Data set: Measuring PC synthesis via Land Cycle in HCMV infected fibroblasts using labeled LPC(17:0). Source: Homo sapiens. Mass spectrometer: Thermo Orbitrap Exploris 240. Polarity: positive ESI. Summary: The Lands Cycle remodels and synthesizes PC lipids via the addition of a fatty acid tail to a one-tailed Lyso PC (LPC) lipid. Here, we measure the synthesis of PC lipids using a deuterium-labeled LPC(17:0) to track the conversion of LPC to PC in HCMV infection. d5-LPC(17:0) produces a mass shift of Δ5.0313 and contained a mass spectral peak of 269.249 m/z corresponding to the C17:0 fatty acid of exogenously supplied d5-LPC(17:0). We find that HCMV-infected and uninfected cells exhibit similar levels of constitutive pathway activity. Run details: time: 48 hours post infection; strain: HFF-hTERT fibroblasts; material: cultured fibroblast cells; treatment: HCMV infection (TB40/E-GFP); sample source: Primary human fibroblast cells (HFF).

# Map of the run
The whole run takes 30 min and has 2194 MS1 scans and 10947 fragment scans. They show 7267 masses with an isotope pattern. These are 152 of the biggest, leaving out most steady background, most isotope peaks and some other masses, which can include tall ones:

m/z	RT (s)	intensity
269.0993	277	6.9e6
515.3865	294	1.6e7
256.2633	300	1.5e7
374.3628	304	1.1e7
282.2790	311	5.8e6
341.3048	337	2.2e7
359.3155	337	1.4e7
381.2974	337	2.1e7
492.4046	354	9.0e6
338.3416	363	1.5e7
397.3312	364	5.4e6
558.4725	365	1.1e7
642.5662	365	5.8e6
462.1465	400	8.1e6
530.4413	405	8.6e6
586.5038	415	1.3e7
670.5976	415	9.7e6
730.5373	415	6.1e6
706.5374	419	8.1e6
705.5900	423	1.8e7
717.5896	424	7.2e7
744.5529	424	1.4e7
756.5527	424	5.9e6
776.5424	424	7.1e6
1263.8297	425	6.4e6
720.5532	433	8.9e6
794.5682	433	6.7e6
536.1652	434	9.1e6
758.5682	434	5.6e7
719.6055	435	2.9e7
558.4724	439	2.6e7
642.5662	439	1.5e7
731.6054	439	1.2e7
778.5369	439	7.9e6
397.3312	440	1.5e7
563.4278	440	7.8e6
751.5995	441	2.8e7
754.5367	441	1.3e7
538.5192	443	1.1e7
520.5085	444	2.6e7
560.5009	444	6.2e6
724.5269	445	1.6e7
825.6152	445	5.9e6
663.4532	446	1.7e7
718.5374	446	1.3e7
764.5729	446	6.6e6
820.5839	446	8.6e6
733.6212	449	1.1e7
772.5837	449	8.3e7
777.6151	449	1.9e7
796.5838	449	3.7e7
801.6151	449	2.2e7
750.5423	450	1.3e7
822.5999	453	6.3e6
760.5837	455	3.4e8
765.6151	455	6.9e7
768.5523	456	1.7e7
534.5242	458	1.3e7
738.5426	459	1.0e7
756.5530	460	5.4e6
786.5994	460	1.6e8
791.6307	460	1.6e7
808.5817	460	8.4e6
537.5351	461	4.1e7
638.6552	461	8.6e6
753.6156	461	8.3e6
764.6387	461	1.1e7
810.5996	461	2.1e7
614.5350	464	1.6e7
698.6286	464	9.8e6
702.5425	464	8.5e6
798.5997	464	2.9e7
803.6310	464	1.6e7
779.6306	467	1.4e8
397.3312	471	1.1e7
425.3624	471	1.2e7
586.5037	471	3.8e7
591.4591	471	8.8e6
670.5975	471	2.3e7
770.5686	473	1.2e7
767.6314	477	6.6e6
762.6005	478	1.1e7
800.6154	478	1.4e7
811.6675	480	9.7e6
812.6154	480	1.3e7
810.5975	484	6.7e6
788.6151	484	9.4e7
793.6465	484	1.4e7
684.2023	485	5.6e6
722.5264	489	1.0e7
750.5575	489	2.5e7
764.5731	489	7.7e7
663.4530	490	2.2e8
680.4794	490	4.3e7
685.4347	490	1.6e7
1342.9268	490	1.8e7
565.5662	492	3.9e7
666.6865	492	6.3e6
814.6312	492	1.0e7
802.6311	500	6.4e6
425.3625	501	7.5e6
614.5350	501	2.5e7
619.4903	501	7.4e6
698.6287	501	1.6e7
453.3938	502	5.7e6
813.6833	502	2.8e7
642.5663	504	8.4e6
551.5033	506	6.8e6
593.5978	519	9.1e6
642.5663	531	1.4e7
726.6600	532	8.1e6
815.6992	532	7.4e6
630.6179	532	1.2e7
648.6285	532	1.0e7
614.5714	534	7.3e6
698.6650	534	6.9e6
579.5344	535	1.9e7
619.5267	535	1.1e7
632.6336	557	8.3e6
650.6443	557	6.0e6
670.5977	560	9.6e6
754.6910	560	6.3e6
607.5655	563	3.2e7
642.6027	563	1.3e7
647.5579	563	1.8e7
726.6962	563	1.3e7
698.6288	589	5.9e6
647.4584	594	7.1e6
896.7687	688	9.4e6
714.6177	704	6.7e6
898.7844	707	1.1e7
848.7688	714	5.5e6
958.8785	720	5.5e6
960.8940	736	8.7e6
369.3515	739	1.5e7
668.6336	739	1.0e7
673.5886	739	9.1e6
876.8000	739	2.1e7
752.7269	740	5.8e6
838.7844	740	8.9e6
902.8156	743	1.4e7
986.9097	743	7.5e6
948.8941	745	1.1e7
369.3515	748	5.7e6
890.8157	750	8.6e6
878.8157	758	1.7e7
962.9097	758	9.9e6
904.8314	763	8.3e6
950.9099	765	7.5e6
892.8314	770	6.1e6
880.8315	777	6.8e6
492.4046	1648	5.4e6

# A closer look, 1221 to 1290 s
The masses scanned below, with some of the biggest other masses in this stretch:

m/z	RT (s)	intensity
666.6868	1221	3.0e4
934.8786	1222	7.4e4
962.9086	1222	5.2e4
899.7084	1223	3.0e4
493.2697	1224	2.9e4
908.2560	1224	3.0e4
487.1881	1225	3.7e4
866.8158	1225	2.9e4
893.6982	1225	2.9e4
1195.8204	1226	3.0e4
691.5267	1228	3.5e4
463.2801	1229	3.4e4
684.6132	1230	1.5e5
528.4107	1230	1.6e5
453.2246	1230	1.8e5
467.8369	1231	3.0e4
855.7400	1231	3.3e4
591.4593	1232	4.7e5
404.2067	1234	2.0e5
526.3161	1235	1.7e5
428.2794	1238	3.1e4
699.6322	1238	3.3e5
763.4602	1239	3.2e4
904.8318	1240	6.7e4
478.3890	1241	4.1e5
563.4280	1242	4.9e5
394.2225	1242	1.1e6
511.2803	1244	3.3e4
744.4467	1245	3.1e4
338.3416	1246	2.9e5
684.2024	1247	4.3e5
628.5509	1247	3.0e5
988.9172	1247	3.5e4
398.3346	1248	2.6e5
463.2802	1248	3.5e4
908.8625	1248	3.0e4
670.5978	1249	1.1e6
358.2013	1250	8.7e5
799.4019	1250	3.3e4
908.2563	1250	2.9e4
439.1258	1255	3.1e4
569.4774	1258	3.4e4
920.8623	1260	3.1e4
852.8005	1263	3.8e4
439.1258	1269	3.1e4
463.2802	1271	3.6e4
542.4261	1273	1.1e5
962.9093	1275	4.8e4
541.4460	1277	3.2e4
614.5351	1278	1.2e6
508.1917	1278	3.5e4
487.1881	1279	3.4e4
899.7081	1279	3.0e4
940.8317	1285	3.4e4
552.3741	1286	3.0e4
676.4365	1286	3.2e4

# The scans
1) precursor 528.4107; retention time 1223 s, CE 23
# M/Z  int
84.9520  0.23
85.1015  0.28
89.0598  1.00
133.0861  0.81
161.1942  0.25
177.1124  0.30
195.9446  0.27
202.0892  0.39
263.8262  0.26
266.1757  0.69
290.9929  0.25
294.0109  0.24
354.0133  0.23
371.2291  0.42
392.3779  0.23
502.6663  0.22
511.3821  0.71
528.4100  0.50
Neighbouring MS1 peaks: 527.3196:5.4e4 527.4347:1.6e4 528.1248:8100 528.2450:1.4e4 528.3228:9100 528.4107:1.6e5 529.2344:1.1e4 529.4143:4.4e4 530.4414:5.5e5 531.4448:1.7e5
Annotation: Tentative composition C26H58NO9+.

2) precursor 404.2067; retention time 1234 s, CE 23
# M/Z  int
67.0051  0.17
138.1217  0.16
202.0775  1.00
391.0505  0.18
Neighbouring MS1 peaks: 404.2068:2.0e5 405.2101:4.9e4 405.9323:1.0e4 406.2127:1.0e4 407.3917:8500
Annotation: Tentative composition C22H30NO6+. This scan alone may not settle the call.
Peaks: 67.0051 = C3HNO+•; 202.0775 = C16H10+•

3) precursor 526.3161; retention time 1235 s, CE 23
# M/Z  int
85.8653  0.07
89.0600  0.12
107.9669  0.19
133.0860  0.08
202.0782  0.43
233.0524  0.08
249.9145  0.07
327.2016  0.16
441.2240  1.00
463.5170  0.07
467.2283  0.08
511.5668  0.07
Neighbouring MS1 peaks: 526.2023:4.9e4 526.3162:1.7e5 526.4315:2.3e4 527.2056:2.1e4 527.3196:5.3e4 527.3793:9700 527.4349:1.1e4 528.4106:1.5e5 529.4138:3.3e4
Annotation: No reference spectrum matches. No formula scored well.

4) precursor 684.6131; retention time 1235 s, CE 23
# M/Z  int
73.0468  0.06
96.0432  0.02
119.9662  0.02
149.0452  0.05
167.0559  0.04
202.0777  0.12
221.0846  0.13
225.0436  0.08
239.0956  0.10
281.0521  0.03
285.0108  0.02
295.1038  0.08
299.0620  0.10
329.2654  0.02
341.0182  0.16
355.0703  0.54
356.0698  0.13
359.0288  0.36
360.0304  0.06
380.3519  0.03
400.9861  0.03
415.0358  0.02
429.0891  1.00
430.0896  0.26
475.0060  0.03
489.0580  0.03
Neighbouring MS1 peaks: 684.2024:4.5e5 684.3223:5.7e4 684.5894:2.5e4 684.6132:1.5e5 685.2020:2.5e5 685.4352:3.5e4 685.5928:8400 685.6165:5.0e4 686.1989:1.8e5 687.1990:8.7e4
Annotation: Reads as siloxane background ion. The spectrum may be mixed.

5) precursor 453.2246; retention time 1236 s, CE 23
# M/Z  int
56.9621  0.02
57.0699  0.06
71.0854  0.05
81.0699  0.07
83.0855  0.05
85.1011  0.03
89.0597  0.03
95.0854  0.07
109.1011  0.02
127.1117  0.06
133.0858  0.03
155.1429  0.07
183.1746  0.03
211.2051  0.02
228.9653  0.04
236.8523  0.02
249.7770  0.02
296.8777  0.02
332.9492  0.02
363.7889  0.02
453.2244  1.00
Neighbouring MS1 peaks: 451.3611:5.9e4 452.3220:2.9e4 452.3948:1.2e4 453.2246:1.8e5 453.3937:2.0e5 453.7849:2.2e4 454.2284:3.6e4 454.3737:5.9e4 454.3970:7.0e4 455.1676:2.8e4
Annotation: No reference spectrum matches. Tentative formulas, best first: C20H38O9P+ 0.58; C25H34NaO6+ 0.10. Top candidate: [M+H]+ of C20H37O9P. If C20H38O9P+: fragments: 211.2051 C14H27O+, 183.1746 C12H23O+, 155.1429 C10H19O+, 133.0858 C6H13O3+, 127.1117 C8H15O+, 109.1011 C8H13+, 95.0854 C7H11+, 89.0597 C4H9O2+, 85.1011 C6H13+, 83.0855 C6H11+, 81.0699 C6H9+, 71.0854 C5H11+, 57.0699 C4H9+. The spectrum may be mixed.

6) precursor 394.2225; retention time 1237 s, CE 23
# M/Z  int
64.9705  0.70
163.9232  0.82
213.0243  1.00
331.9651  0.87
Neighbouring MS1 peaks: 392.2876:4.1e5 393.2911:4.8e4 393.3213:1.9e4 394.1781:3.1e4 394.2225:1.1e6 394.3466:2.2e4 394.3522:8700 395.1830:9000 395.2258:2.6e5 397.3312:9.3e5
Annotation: Tentative composition C21H32NO6+. This scan alone may not settle the call.

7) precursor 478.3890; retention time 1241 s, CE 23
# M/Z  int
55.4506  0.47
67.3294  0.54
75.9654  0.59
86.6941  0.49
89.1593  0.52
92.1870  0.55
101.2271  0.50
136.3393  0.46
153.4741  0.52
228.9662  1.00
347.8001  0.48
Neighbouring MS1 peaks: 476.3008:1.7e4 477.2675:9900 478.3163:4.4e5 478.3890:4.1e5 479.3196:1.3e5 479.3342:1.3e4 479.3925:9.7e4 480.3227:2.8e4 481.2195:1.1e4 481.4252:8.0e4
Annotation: Tentative composition C29H52NO4+. Much of the strong signal is not assigned to this ion. The spectrum may be mixed.

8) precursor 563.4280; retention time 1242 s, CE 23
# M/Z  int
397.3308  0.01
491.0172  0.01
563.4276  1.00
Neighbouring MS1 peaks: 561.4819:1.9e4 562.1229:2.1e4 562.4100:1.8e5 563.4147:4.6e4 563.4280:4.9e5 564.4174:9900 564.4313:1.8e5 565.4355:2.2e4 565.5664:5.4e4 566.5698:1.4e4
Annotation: Tentative composition C32H60NaO6+.
Peaks: 397.3308 = C24H45O4+; 563.4276 = precursor

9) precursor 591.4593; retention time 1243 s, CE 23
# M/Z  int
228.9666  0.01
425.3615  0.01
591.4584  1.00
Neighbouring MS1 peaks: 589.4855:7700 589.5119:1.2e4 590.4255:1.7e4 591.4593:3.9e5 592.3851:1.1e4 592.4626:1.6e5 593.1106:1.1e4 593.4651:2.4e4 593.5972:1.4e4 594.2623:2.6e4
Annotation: Tentative composition C34H64NaO6+.

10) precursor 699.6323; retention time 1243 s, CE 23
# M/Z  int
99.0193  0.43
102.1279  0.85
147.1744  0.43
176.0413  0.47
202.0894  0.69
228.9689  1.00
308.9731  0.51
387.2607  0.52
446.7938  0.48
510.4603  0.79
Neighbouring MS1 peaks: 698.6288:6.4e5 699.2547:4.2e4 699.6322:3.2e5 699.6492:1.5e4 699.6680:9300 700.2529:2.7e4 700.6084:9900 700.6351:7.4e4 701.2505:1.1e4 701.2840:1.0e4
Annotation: Composition C42H84NO6+; not identified further. The selected precursor is its M+1 isotope peak.

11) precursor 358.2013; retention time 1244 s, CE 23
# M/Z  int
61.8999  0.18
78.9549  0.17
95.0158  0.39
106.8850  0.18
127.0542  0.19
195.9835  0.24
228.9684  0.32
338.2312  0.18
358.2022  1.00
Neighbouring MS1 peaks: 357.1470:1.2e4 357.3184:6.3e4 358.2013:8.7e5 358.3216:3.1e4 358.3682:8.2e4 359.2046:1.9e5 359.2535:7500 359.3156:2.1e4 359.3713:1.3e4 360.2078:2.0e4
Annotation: Tentative composition C21H28NO4+. This scan alone may not settle the call.

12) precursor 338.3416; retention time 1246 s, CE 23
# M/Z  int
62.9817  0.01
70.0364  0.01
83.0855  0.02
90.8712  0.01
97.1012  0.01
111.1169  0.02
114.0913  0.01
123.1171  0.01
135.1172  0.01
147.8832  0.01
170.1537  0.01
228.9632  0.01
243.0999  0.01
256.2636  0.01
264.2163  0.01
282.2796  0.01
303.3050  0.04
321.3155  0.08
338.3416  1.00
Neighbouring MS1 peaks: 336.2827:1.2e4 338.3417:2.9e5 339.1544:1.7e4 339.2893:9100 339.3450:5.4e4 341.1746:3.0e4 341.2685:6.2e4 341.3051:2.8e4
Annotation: A weak lead: FA 22:1 amide, C22H43NO, [M+H]+.
Peaks: 83.0855 = C6H11+; 97.1012 = C7H13+; 111.1169 = C8H15+; 114.0913 = C6H12NO+; 123.1171 = C9H15+; 135.1172 = C10H15+; 170.1537 = C10H20NO+; 256.2636 = C16H34NO+ (C6H10 lost); 282.2796 = C18H36NO+ (C4H8 lost); 303.3050 = C22H39+ (H2O + NH3 lost); 321.3155 = C22H41O+ (NH3 lost); 338.3416 = precursor

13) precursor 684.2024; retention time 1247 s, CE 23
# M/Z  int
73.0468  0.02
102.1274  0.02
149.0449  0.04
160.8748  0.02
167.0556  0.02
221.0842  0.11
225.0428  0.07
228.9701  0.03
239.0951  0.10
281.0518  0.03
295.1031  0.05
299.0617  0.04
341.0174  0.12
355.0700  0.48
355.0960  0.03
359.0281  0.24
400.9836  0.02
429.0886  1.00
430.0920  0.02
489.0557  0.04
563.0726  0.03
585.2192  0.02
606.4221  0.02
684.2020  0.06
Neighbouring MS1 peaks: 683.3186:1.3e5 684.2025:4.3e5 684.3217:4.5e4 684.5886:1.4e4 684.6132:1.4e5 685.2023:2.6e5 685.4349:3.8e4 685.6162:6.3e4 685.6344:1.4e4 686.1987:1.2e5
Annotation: Reads as siloxane background ion.

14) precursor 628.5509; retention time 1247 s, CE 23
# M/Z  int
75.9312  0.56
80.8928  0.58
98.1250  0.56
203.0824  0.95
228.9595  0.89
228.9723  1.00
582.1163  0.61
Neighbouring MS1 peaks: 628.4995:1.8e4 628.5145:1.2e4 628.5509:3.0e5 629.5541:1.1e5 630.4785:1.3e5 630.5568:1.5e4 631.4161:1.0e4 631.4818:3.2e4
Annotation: Tentative composition C37H74NO6+. This scan alone may not settle the call. Much of the strong signal is not assigned to this ion.

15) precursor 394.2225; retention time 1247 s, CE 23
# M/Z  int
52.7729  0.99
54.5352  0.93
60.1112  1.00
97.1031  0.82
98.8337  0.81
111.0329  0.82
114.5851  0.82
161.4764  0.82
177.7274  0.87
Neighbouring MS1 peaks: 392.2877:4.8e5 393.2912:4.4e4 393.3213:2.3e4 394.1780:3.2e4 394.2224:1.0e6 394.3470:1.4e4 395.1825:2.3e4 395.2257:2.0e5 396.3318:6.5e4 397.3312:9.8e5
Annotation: Tentative composition C21H32NO6+. This scan alone may not settle the call.

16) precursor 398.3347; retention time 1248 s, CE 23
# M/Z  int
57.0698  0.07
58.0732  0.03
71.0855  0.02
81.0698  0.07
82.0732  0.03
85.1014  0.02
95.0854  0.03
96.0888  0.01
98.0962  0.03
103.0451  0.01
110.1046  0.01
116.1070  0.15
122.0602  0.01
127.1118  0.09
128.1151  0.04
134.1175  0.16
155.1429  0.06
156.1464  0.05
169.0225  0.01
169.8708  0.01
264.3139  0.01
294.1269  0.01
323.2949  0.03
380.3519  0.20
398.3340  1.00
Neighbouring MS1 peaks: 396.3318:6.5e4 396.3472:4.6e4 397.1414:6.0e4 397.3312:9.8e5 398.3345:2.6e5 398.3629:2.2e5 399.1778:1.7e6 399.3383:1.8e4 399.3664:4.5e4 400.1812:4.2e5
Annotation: Composition C24H45O4+; not identified further. The selected precursor is its M+1 isotope peak.

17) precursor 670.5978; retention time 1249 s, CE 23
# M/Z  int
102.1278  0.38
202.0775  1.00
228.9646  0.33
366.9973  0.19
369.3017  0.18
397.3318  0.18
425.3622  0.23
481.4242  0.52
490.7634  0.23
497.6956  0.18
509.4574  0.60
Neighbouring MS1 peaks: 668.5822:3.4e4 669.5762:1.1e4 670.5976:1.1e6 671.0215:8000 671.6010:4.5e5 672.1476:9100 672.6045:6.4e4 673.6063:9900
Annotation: Composition C40H80NO6+; not identified further.

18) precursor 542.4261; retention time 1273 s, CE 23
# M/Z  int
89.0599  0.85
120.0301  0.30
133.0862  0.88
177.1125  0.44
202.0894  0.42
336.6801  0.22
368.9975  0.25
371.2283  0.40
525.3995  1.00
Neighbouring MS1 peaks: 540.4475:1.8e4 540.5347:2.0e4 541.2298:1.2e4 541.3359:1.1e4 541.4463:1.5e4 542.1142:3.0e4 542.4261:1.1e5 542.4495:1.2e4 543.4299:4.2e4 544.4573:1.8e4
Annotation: Composition C27H60NO9+; not identified further. Likely class: Organooxygen compounds.
Peaks: 89.0599 = C4H9O2+; 133.0862 = C6H13O3+; 177.1125 = C8H17O4+; 371.2283 = C16H35O9+; 525.3995 = C27H57O9+ (NH3 lost)

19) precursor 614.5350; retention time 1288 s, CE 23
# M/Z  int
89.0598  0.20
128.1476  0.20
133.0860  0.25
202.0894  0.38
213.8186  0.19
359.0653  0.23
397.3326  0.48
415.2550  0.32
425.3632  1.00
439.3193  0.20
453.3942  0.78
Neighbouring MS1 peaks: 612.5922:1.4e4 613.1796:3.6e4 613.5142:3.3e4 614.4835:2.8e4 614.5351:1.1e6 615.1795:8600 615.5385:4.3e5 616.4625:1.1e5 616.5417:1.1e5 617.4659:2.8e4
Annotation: Ion C36H72NO6+, likely [M+NH4]+ of C36H68O6; structure open. Likely class: Glycerolipids.
Peaks: 425.3632 = C26H49O4+; 453.3942 = C28H53O4+

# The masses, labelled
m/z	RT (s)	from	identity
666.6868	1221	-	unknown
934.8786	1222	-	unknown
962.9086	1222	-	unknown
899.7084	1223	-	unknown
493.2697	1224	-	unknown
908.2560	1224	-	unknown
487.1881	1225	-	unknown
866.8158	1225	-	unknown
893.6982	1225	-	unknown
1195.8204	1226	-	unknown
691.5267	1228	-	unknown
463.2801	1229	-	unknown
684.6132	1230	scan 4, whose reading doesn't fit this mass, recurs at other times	unknown (perhaps background, or a peak's tail)
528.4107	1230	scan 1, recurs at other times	tentatively C26H58NO9+ (perhaps background, or a peak's tail)
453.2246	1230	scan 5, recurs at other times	unknown (perhaps background, or a peak's tail)
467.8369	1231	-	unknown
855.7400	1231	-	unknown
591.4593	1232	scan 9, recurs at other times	tentatively C34H64NaO6+ (perhaps background, or a peak's tail)
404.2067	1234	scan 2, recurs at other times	tentatively C22H30NO6+ (perhaps background, or a peak's tail)
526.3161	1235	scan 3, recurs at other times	unknown (perhaps background, or a peak's tail)
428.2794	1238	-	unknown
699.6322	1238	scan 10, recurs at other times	perhaps an isotope peak of C42H84NO6+ (perhaps background, or a peak's tail)
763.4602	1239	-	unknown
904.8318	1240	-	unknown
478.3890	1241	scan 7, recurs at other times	tentatively C29H52NO4+ (the spectrum may be mixed) (perhaps background, or a peak's tail)
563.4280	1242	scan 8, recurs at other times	tentatively C32H60NaO6+ (perhaps background, or a peak's tail)
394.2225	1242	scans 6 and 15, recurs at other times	tentatively C21H32NO6+ (perhaps background, or a peak's tail)
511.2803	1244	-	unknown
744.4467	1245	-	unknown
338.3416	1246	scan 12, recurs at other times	tentatively FA 22:1 amide, C22H43NO [M+H]+, usually a lab contaminant (perhaps background, or a peak's tail)
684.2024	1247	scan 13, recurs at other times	probably a siloxane background ion (perhaps background, or a peak's tail)
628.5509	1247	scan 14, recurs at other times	tentatively C37H74NO6+ (the spectrum may be mixed) (perhaps background, or a peak's tail)
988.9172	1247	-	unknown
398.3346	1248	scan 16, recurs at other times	perhaps an isotope peak of C24H45O4+ (perhaps background, or a peak's tail)
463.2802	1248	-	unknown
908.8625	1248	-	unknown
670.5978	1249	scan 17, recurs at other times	probably C40H80NO6+ (perhaps background, or a peak's tail)
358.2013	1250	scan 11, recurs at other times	tentatively C21H28NO4+ (perhaps background, or a peak's tail)
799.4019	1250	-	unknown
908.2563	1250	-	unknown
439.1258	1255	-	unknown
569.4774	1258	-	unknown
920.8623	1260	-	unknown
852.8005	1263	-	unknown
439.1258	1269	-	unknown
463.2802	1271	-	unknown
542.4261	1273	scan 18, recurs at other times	C27H60NO9+ (perhaps background, or a peak's tail)
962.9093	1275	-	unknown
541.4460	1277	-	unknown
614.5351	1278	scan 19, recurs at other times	probably C36H68O6 [M+NH4]+ (perhaps background, or a peak's tail)
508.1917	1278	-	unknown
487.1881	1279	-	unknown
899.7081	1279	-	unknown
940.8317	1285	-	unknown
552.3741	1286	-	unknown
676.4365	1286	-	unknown